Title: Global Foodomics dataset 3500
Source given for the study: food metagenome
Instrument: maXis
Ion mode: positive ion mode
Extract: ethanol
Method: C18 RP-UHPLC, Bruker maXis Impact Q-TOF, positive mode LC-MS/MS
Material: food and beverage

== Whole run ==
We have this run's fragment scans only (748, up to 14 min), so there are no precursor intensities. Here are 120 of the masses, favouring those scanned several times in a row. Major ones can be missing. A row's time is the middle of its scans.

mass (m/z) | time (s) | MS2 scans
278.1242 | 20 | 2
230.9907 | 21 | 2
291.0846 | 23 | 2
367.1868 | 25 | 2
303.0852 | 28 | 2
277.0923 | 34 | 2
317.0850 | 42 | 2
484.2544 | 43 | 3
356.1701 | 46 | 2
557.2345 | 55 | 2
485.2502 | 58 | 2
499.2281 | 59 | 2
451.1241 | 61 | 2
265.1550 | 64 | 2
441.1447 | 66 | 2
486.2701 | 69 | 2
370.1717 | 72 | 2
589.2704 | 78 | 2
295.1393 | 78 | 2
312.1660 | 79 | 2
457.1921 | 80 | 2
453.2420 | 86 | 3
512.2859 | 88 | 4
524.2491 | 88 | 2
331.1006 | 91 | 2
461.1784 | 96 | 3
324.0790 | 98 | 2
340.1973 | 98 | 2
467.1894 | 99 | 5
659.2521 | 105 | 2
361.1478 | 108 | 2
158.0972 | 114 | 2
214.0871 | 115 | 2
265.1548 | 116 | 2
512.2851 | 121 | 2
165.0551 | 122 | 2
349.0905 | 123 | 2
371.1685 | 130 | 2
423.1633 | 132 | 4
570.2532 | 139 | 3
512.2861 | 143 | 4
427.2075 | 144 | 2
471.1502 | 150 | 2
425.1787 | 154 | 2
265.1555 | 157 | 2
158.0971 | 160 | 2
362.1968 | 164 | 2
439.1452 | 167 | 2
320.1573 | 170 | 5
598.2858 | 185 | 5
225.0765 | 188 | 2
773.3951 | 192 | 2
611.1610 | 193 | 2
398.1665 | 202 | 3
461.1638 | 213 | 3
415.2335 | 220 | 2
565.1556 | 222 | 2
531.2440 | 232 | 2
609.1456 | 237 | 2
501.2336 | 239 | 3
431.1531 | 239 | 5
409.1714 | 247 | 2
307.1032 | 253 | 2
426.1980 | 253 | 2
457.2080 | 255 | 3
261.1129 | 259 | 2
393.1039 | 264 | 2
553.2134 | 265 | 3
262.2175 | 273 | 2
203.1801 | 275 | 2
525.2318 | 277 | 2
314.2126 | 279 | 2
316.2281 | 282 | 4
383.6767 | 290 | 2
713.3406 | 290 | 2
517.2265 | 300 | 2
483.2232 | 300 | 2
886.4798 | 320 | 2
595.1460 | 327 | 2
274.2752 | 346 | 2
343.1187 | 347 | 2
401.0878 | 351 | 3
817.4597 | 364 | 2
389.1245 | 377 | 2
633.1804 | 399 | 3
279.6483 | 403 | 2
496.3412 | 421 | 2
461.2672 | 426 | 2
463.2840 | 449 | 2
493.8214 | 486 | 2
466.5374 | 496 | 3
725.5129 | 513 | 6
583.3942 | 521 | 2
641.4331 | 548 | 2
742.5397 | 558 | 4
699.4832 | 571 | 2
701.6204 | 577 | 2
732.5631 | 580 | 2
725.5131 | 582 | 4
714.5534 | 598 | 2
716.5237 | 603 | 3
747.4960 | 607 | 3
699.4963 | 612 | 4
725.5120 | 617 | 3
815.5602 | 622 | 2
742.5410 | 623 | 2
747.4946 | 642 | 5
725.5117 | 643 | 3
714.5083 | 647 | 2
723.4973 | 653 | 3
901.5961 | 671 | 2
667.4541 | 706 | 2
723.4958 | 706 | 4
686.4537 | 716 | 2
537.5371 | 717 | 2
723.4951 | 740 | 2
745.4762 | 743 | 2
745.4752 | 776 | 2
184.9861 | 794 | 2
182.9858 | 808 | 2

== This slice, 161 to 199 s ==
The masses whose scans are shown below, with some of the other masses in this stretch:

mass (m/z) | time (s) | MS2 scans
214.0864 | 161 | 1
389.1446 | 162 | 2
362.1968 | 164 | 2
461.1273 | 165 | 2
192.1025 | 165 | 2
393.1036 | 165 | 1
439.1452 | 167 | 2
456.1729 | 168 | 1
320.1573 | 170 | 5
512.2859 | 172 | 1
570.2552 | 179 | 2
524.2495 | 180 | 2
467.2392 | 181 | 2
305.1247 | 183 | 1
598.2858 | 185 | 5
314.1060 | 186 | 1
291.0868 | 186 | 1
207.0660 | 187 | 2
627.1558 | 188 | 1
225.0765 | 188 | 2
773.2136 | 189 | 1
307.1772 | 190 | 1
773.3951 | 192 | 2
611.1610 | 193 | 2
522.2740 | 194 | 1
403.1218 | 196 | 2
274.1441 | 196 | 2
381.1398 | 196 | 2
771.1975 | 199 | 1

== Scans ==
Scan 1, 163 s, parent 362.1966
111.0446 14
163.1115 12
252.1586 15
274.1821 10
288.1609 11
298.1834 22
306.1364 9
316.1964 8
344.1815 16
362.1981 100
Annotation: Likely formula C20H27NO5 ([M+H]+, ion C20H28NO5+).
Peaks:
362.1981 precursor
306.1364 C16H20NO5+ (loss of C4H8)
288.1609 C17H22NO3+ (loss of C3H6O2)
274.1821 C17H24NO2+ (loss of C3H4O3)
163.1115 C11H15O+ (loss of C9H13NO4)
111.0446 C6H7O2+

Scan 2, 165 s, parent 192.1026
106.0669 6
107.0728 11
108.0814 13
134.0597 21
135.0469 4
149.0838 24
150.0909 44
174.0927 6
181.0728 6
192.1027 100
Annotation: Ion formula C11H14NO2+; adduct and structure open. Likely class: Pyridines and derivatives.
Peaks:
192.1027 precursor
174.0927 C11H12NO+ (loss of H2O)
150.0909 C9H12NO+ (loss of C2H2O)
149.0838 C9H11NO+•
134.0597 C8H8NO+ (loss of C3H6O)
108.0814 C7H10N+ (loss of C4H4O2)
107.0728 C7H9N+•

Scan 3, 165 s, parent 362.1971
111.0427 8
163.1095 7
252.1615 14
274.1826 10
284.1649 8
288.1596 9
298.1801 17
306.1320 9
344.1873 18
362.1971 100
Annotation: Likely formula C20H27NO5 ([M+H]+, ion C20H28NO5+).
Peaks:
362.1971 precursor
344.1873 C20H26NO4+ (loss of H2O)
298.1801 C19H24NO2+ (loss of CH2O2 + H2O)
288.1596 C17H22NO3+ (loss of C3H6O2)
284.1649 C18H22NO2+ (loss of C2H6O3)
274.1826 C17H24NO2+ (loss of C3H4O3)
252.1615 C14H22NO3+ (loss of C6H6O2)

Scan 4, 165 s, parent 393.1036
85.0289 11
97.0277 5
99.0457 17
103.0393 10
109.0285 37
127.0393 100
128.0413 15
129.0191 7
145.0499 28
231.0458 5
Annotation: Ion formula C15H21O12+; adduct and structure open.
Peaks:
145.0499 C6H9O4+
129.0191 C5H5O4+
127.0393 C6H7O3+
109.0285 C6H5O2+
103.0393 C4H7O3+
85.0289 C4H5O2+

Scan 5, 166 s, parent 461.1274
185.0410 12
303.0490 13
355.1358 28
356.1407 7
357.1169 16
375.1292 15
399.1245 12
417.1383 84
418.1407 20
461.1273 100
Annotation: Likely formula C17H26O13 ([M+Na]+, ion C17H26NaO13+).
Peaks:
461.1273 precursor
417.1383 C16H26NaO11+ (loss of CO2)
357.1169 C14H22NaO9+ (loss of C3H4O4)
355.1358 C15H24NaO8+ (loss of C2H2O5)

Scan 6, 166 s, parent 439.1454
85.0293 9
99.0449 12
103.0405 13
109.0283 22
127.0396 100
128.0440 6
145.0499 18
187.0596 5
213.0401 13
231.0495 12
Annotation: Comes out with scan 5, and the two masses fit one molecule, C17H26O13, as [M+Na]+ there and [M+H]+ here. The ion is then C17H27O13+.
Peaks:
213.0401 C9H9O6+
145.0499 C6H9O4+
127.0396 C6H7O3+
109.0283 C6H5O2+
99.0449 C5H7O2+
85.0293 C4H5O2+

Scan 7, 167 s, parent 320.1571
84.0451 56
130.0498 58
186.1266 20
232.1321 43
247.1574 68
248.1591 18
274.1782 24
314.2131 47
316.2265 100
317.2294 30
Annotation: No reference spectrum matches. No confident formula. By mass alone: 130.0498 C5H8NO3+, 84.0451 C4H6NO+. Commonly read as 84.0451 (glutamate or glutamine fragment), though other structures fit.

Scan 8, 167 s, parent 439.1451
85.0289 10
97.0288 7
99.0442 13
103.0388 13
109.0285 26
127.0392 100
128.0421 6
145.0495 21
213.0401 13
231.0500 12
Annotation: Appears at about the same time as scan 5, and the two masses fit one molecule, C17H26O13, as [M+Na]+ there and [M+H]+ here. So this ion is probably C17H27O13+.
Peaks:
231.0500 C9H11O7+
213.0401 C9H9O6+
145.0495 C6H9O4+
127.0392 C6H7O3+
109.0285 C6H5O2+
103.0388 C4H7O3+
99.0442 C5H7O2+
97.0288 C5H5O2+
85.0289 C4H5O2+

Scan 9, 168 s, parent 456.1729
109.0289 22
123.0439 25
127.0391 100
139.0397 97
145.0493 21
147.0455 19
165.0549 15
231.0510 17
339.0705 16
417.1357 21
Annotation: Appears at about the same time as scan 5, and the two masses fit one molecule, C17H26O13, as [M+Na]+ there and [M+NH4]+ here. So this ion is probably C17H30NO13+.
Peaks:
339.0705 C15H15O9+
231.0510 C9H11O7+
165.0549 C9H9O3+
147.0455 C9H7O2+
145.0493 C6H9O4+
139.0397 C7H7O3+
127.0391 C6H7O3+
123.0439 C7H7O2+
109.0289 C6H5O2+
Possible structures for C17H26O13 [M+NH4]+ (probability):
CC(=O)OC1COC(OCC2OC(O)C(O)C(O)C2O)C(OC(C)=O)C1OC(C)=O: 15%
CC(=O)OCC1OC(OCC2OC(O)C(O)C(O)C2O)C(OC(C)=O)C1OC(C)=O: 6%
CC(=O)OC1COC(OC2C(O)C(O)OC(CO)C2O)C(OC(C)=O)C1OC(C)=O: 5%
other: 74%

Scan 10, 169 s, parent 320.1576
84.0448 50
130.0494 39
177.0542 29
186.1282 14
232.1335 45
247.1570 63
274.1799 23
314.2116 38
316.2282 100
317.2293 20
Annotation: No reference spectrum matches. No confident formula. By mass alone: 84.0448 C4H6NO+. Commonly read as 84.0448 (glutamate or glutamine fragment), though other structures fit.

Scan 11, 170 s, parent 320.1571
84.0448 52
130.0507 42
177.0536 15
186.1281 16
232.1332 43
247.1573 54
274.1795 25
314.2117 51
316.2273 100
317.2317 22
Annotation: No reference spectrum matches. No confident formula. By mass alone: 130.0507 C5H8NO3+, 84.0448 C4H6NO+. Commonly read as 84.0448 (glutamate or glutamine fragment), though other structures fit.

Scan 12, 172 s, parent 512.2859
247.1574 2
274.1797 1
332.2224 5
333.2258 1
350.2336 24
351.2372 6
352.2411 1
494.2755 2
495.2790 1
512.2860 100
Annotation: Ion formula probably C26H42NO9+.
Peaks:
512.2860 precursor
494.2755 C26H40NO8+ (loss of H2O)
350.2336 C20H32NO4+ (loss of C6H10O5)
332.2224 C20H30NO3+ (loss of C6H12O6)

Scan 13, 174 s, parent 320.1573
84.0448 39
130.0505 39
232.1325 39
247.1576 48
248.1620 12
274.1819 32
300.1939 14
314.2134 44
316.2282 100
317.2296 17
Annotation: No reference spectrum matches. No confident formula. By mass alone: 130.0505 C5H8NO3+, 84.0448 C4H6NO+. Commonly read as 84.0448 (glutamate or glutamine fragment), though other structures fit.

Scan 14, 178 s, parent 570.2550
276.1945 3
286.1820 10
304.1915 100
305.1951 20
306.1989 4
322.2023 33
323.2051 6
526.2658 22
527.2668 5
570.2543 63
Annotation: Ion formula probably C27H40NO12+.
Peaks:
526.2658 C26H40NO10+ (loss of CO2)
322.2023 C18H28NO4+
304.1915 C18H26NO3+
286.1820 C18H24NO2+

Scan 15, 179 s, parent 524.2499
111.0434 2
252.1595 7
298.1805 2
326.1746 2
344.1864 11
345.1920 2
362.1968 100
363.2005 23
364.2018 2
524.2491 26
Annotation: Likely formula C26H37NO10 ([M+H]+, ion C26H38NO10+).
Peaks:
524.2491 precursor
362.1968 C20H28NO5+ (loss of C6H10O5)
344.1864 C20H26NO4+ (loss of C6H12O6)
252.1595 C14H22NO3+

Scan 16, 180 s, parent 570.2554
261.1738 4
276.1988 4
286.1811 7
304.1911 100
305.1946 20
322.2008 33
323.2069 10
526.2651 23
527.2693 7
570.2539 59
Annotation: Ion formula probably C27H40NO12+.
Peaks:
570.2539 precursor
526.2651 C26H40NO10+ (loss of CO2)
322.2008 C18H28NO4+
304.1911 C18H26NO3+
286.1811 C18H24NO2+

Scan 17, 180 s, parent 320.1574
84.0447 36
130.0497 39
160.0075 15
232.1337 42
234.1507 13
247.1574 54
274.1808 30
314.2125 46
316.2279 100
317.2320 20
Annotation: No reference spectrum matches. No confident formula. By mass alone: 130.0497 C5H8NO3+, 84.0447 C4H6NO+. Commonly read as 84.0447 (glutamate or glutamine fragment), though other structures fit.

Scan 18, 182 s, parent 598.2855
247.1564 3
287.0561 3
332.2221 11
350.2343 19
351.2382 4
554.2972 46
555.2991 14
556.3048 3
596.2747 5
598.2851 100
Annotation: Ion formula probably C29H44NO12+.
Peaks:
598.2851 precursor
554.2972 C28H44NO10+ (loss of CO2)
350.2343 C20H32NO4+
332.2221 C20H30NO3+
287.0561 C15H11O6+

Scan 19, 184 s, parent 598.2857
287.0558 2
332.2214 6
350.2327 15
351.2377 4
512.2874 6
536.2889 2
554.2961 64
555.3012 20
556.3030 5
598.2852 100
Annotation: Ion formula probably C29H44NO12+.
Peaks:
598.2852 precursor
554.2961 C28H44NO10+ (loss of CO2)
512.2874 C26H42NO9+ (loss of C3H2O3)
350.2327 C20H32NO4+

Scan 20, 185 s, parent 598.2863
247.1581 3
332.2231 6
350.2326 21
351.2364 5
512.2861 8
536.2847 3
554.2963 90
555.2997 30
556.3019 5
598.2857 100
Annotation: Ion formula probably C29H44NO12+.
Peaks:
598.2857 precursor
554.2963 C28H44NO10+ (loss of CO2)
512.2861 C26H42NO9+ (loss of C3H2O3)
350.2326 C20H32NO4+
332.2231 C20H30NO3+

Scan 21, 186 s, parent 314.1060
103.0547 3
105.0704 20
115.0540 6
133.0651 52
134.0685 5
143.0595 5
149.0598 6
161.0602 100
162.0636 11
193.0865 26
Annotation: Ion formula C14H20NO5S+; adduct and structure open.
Peaks:
193.0865 C11H13O3+ (loss of C3H7NO2S)
161.0602 C10H9O2+ (loss of C4H11NO3S)
149.0598 C9H9O2+ (loss of C5H11NO3S)
133.0651 C9H9O+ (loss of C5H11NO4S)
115.0540 C9H7+ (loss of C5H13NO5S)
105.0704 C8H9+

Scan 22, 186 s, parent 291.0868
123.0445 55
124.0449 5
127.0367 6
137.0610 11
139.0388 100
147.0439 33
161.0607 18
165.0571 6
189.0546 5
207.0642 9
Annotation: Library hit: epicatechin; C15H14O6; [M+H]+; C1c2c(O)cc(O)cc2OC(c2ccc(O)c(O)c2)C1O. The spectrum does not separate it from 3`,4,4`,5,7-Pentahydroxyflavan (Oc1cc(O)c2c(c1)OC(c1ccc(O)c(O)c1)CC2O). Class: Phenylpropanoids and polyketides / Flavonoids.
Peaks:
189.0546 C11H9O3+ (loss of C4H6O3)
161.0607 C10H9O2+ (loss of C5H6O4)
147.0439 C9H7O2+ (loss of C6H8O4)
139.0388 C7H7O3+ (loss of C8H8O3)
123.0445 C7H7O2+ (loss of C8H8O4)

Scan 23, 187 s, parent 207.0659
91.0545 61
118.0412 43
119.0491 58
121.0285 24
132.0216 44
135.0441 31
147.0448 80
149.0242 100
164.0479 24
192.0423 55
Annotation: Ion formula C11H11O4+; adduct and structure open. Likely class: Cinnamic acids and derivatives.
Peaks:
192.0423 C10H8O4+•
164.0479 C9H8O3+•
149.0242 C8H5O3+ (loss of C3H6O)
147.0448 C9H7O2+ (loss of C2H4O2)
135.0441 C8H7O2+ (loss of C3H4O2)
121.0285 C7H5O2+ (loss of C4H6O2)
119.0491 C8H7O+ (loss of C3H4O3)
118.0412 C8H6O+•
91.0545 C7H7+ (loss of C4H4O4)

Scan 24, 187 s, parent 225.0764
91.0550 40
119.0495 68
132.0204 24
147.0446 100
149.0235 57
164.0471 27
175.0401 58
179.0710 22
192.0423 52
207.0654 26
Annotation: Putatively Sinapic acid (C11H12O5, [M+H]+): COc1cc(C=CC(=O)O)cc(OC)c1O. Belongs to Phenylpropanoids and polyketides > Cinnamic acids and derivatives.
Peaks:
207.0654 C11H11O4+ (loss of H2O)
192.0423 C10H8O4+•
179.0710 C10H11O3+ (loss of CH2O2)
175.0401 C10H7O3+
164.0471 C9H8O3+•
149.0235 C8H5O3+ (loss of C3H8O2)
147.0446 C9H7O2+ coumaroyl acylium
119.0495 C8H7O+ (loss of C3H6O4)
91.0550 C7H7+ benzyl/tropylium

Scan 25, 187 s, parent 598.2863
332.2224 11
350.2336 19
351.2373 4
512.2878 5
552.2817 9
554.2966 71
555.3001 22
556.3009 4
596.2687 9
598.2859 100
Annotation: Ion formula probably C29H44NO12+.
Peaks:
598.2859 precursor
554.2966 C28H44NO10+ (loss of CO2)
552.2817 C28H42NO10+ (loss of CH2O2)
512.2878 C26H42NO9+ (loss of C3H2O3)
350.2336 C20H32NO4+
332.2224 C20H30NO3+

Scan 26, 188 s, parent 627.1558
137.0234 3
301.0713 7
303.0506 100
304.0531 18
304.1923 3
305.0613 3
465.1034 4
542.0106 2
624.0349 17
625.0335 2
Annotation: Ion formula C27H31O17+; adduct and structure open. Likely class: Flavonoids.
Peaks:
303.0506 C15H11O7+
301.0713 C16H13O6+
Possible structures (probability):
Delphinidin 3,5-diglucoside, OCC1OC(Oc2cc3c(OC4OC(CO)C(O)C(O)C4O)cc(O)cc3[o+]c2-c2cc(O)c(O)c(O)c2)C(O)C(O)C1O as [M]+: 12%
q-Gal-glu, O=c1c(OC2OC(CO)C(O)C(O)C2O)c(-c2ccc(O)c(O)c2)oc2cc(OC3OC(CO)C(O)C(O)C3O)cc(O)c12 as [M+H]+: 4%
other: 84%

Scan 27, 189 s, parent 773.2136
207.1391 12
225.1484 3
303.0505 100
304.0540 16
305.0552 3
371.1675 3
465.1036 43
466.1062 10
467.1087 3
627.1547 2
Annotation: [M+H]+ of C33H40O21; a weak lead is CC1OC(OCC2OC(Oc3cc(O)c4c(=O)c(OC5OC(CO)C(O)C(O)C5O)c(-c5ccc(O)c(O)c5)oc4c3)C(O)C(O)C2O)C(O)C(O)C1O or something close to it. Likely class: Flavonoids.
Peaks:
465.1036 C21H21O12+
303.0505 C15H11O7+
207.1391 C13H19O2+

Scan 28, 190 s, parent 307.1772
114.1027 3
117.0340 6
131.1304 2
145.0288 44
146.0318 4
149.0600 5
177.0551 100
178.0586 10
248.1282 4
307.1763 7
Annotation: Feruloyl agmatine, C15H22N4O3, [M+H]+, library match (level 2). SMILES COc1cc(C=CC(=O)NCCCCN=C(N)N)ccc1O. (Phenylpropanoids and polyketides / Cinnamic acids and derivatives).
Peaks:
307.1763 precursor
248.1282 C14H18NO3+ (*CCCCNC(=O)C=Cc1ccc(O)c(OC)c1)
177.0551 C10H9O3+ feruloyl acylium
149.0600 C9H9O2+ (*C=Cc1ccc(O)c(OC)c1)
145.0288 C9H5O2+ (loss of C6H18N4O)
131.1304 C5H15N4+ (*NCCCCN=C(N)N)
117.0340 C8H5O+ (loss of C7H18N4O2)
114.1027 C5H12N3+ (*CCCCN=C(N)N)

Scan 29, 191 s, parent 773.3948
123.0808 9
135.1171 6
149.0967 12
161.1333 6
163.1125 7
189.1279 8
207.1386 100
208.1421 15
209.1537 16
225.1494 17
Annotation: Ion formula C38H61O16+; adduct and structure open.
Peaks:
225.1494 C13H21O3+
209.1537 C13H21O2+
207.1386 C13H19O2+
189.1279 C13H17O+
163.1125 C11H15O+
161.1333 C12H17+
149.0967 C10H13O+
135.1171 C10H15+
123.0808 C8H11O+
Possible structures for C19H30O8 [2M+H]+ (probability):
CC1=C(C=CC(C)O)C(C)(C)CC(OC2OC(CO)C(O)C(O)C2O)C1=O (in silico): 13%
Apocynoside I, CC(O)C=CC1C(COC2OC(CO)C(O)C(O)C2O)=CC(=O)CC1(C)C: 5%
CC1=CC(=O)CC(C)(C)C1=CC(O)C(C)OC1OC(CO)C(O)C(O)C1O: 4%
CC1=C(C=CC(C)OC2OC(CO)C(O)C(O)C2O)C(C)(C)CC(O)C1=O: 4%
other: 74%

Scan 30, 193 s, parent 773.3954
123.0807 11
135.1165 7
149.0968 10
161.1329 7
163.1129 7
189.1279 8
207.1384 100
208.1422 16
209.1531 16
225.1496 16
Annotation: Ion formula C38H61O16+; adduct and structure open.
Peaks:
225.1496 C13H21O3+
207.1384 C13H19O2+
189.1279 C13H17O+
163.1129 C11H15O+
161.1329 C12H17+
149.0968 C10H13O+
135.1165 C10H15+
123.0807 C8H11O+
Possible structures for C19H30O8 [2M+H]+ (probability):
CC1=C(C=CC(C)O)C(C)(C)CC(OC2OC(CO)C(O)C(O)C2O)C1=O (in silico): 13%
Apocynoside I, CC(O)C=CC1C(COC2OC(CO)C(O)C(O)C2O)=CC(=O)CC1(C)C: 5%
CC1=CC(=O)CC(C)(C)C1=CC(O)C(C)OC1OC(CO)C(O)C(O)C1O: 4%
CC1=C(C=CC(C)OC2OC(CO)C(O)C(O)C2O)C(C)(C)CC(O)C1=O: 4%
other: 74%

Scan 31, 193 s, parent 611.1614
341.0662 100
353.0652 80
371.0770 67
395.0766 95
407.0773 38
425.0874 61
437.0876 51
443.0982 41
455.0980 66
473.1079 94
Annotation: Ion formula C27H31O16+; adduct and structure open.

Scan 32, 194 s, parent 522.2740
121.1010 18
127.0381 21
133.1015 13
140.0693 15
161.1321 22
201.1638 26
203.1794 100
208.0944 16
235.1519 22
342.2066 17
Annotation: Best formula C26H32FN9O2 as [M+H]+; not identified further.
Peaks:
208.0944 C7H10N7O+
203.1794 C15H23+
201.1638 C15H21+
161.1321 C12H17+
133.1015 C10H13+
127.0381 C4H5N3O2+•
121.1010 C9H13+

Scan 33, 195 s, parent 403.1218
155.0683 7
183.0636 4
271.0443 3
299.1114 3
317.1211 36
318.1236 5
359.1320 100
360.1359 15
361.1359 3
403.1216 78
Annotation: Likely formula C15H24O11 ([M+Na]+, ion C15H24NaO11+).
Peaks:
403.1216 precursor
359.1320 C14H24NaO9+ (loss of CO2)
317.1211 C12H22NaO8+ (loss of C3H2O3)
155.0683 C6H12NaO3+

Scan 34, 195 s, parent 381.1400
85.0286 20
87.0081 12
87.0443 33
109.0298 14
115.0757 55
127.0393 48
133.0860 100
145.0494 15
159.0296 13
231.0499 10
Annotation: Appears at about the same time as scan 33, and the two masses fit one molecule, C15H24O11, as [M+Na]+ there and [M+H]+ here. The ion is then C15H25O11+.
Peaks:
231.0499 C9H11O7+ (loss of C6H14O4)
159.0296 C6H7O5+
145.0494 C6H9O4+
133.0860 C6H13O3+
127.0393 C6H7O3+
115.0757 C6H11O2+
109.0298 C6H5O2+
87.0443 C4H7O2+
87.0081 C3H3O3+
85.0286 C4H5O2+

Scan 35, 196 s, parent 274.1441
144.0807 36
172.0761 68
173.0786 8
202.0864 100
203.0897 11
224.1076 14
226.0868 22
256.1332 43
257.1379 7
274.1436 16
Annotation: Likely formula C16H19NO3 ([M+H]+, ion C16H20NO3+). Likely class: Quinolines and derivatives.
Peaks:
274.1436 precursor
256.1332 C16H18NO2+ (loss of H2O)
226.0868 C14H12NO2+
224.1076 C15H14NO+
202.0864 C12H12NO2+ (loss of C4H8O)
172.0761 C11H10NO+ (loss of C5H10O2)
144.0807 C10H10N+ (loss of C6H10O3)
Possible structures (probability):
COc1c(CC2OC2(C)C)c(=O)n(C)c2ccccc12 as [M+H]+: 14%
Edulinine, COc1c(CC(O)C(C)(C)O)c(=O)n(C)c2ccccc12 as [M+H-H2O]+: 11%
Orijanone, COc1c(CC(=O)C(C)C)c(=O)n(C)c2ccccc12 as [M+H]+: 11%
COc1c2c(nc3c(C)cccc13)OC(C(C)(C)O)C2 as [M+H]+ (in silico): 6%
other: 58%

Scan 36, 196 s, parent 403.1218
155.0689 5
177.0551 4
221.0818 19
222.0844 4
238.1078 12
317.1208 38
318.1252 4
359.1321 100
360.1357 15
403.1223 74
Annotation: Likely formula C15H24O11 ([M+Na]+, ion C15H24NaO11+).
Peaks:
403.1223 precursor
359.1321 C14H24NaO9+ (loss of CO2)
317.1208 C12H22NaO8+ (loss of C3H2O3)
221.0818 C12H13O4+
177.0551 C10H9O3+
155.0689 C6H12NaO3+

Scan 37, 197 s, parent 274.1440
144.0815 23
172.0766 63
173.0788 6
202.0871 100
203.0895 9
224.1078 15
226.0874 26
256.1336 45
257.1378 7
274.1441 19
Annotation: Level 3: related to the [M+H]+ ion of Ribalinine, Cn1c2c(c(=O)c3ccccc31)CC(O)C(C)(C)O2, with +CH2 (+14.0157 Da). That gives C16H19NO3 ([M+H]+). The formula is firmer than the structure.
Peaks:
274.1441 precursor
256.1336 C16H18NO2+ (loss of H2O)
226.0874 C14H12NO2+
224.1078 C15H14NO+
202.0871 C12H12NO2+ (loss of C4H8O)
172.0766 C11H10NO+ (loss of C5H10O2)
144.0815 C10H10N+ (loss of C6H10O3)

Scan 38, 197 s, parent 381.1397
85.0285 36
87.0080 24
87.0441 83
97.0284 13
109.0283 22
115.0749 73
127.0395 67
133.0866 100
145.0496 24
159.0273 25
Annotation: Elutes with scan 33, and the two masses fit one molecule, C15H24O11, as [M+Na]+ there and [M+H]+ here. So this ion is probably C15H25O11+.
Peaks:
145.0496 C6H9O4+
133.0866 C6H13O3+
127.0395 C6H7O3+
115.0749 C6H11O2+
109.0283 C6H5O2+
97.0284 C5H5O2+
87.0441 C4H7O2+
87.0080 C3H3O3+
85.0285 C4H5O2+

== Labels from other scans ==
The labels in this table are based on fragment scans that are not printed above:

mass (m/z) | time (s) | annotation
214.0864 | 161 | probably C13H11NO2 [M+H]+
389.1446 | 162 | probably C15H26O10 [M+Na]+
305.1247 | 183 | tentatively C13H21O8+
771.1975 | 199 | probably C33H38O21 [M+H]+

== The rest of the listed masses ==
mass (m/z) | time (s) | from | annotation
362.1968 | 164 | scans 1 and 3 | probably C20H27NO5 [M+H]+
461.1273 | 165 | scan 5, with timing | probably [M+Na]+ of the molecule that gives 439.1452 (C17H26O13)
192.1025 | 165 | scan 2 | C11H14NO2+
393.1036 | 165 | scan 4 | C15H21O12+
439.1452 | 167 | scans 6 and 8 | probably C17H26O13 [M+H]+
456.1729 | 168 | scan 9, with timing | probably [M+NH4]+ of the molecule that gives 439.1452 (C17H26O13)
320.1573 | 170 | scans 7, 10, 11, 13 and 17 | unassigned
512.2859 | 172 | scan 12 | tentatively C26H42NO9+
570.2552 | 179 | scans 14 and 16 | tentatively C27H40NO12+
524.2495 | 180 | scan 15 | probably C26H37NO10 [M+H]+
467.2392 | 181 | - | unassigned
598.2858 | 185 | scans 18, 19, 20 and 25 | tentatively C29H44NO12+
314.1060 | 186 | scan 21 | C14H20NO5S+
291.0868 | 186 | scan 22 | putatively epicatechin or an isomer, C15H14O6 [M+H]+
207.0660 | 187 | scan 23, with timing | probably [M+H-H2O]+ of the molecule that gives 225.0765 (putatively Sinapic acid)
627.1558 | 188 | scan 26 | C27H31O17+
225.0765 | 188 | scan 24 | putatively Sinapic acid, C11H12O5 [M+H]+
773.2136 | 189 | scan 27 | tentatively CC1OC(OCC2OC(Oc3cc(O)c4c(=O)c(OC5OC(CO)C(O)C(O)C5O)c(-c5ccc(O)c(O)c5)oc4c3)C(O)C(O)C2O)C(O)C(O)C1O or an isomer, C33H40O21 [M+H]+
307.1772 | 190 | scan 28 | putatively Feruloyl agmatine, C15H22N4O3 [M+H]+
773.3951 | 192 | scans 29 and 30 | C38H61O16+
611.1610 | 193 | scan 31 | probably C27H31O16+
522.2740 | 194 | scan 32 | probably C26H32FN9O2 [M+H]+
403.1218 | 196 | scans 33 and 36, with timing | probably [M+Na]+ of the molecule that gives 381.1398 (C15H24O11)
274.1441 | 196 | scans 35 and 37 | probably C16H19NO3 [M+H]+
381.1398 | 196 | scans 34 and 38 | probably C15H24O11 [M+H]+

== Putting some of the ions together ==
- At 167 s, 3 masses probably come from one molecule, C17H26O13: 439.1452 [M+H]+, 461.1273 [M+Na]+ and 456.1729 [M+NH4]+.
- At 188 s, 2 masses probably come from one molecule, putatively Sinapic acid (C11H12O5): 225.0765 [M+H]+ and 207.0660 [M+H-H2O]+.
- At 196 s, 2 masses probably come from one molecule, C15H24O11: 381.1398 [M+H]+ and 403.1218 [M+Na]+.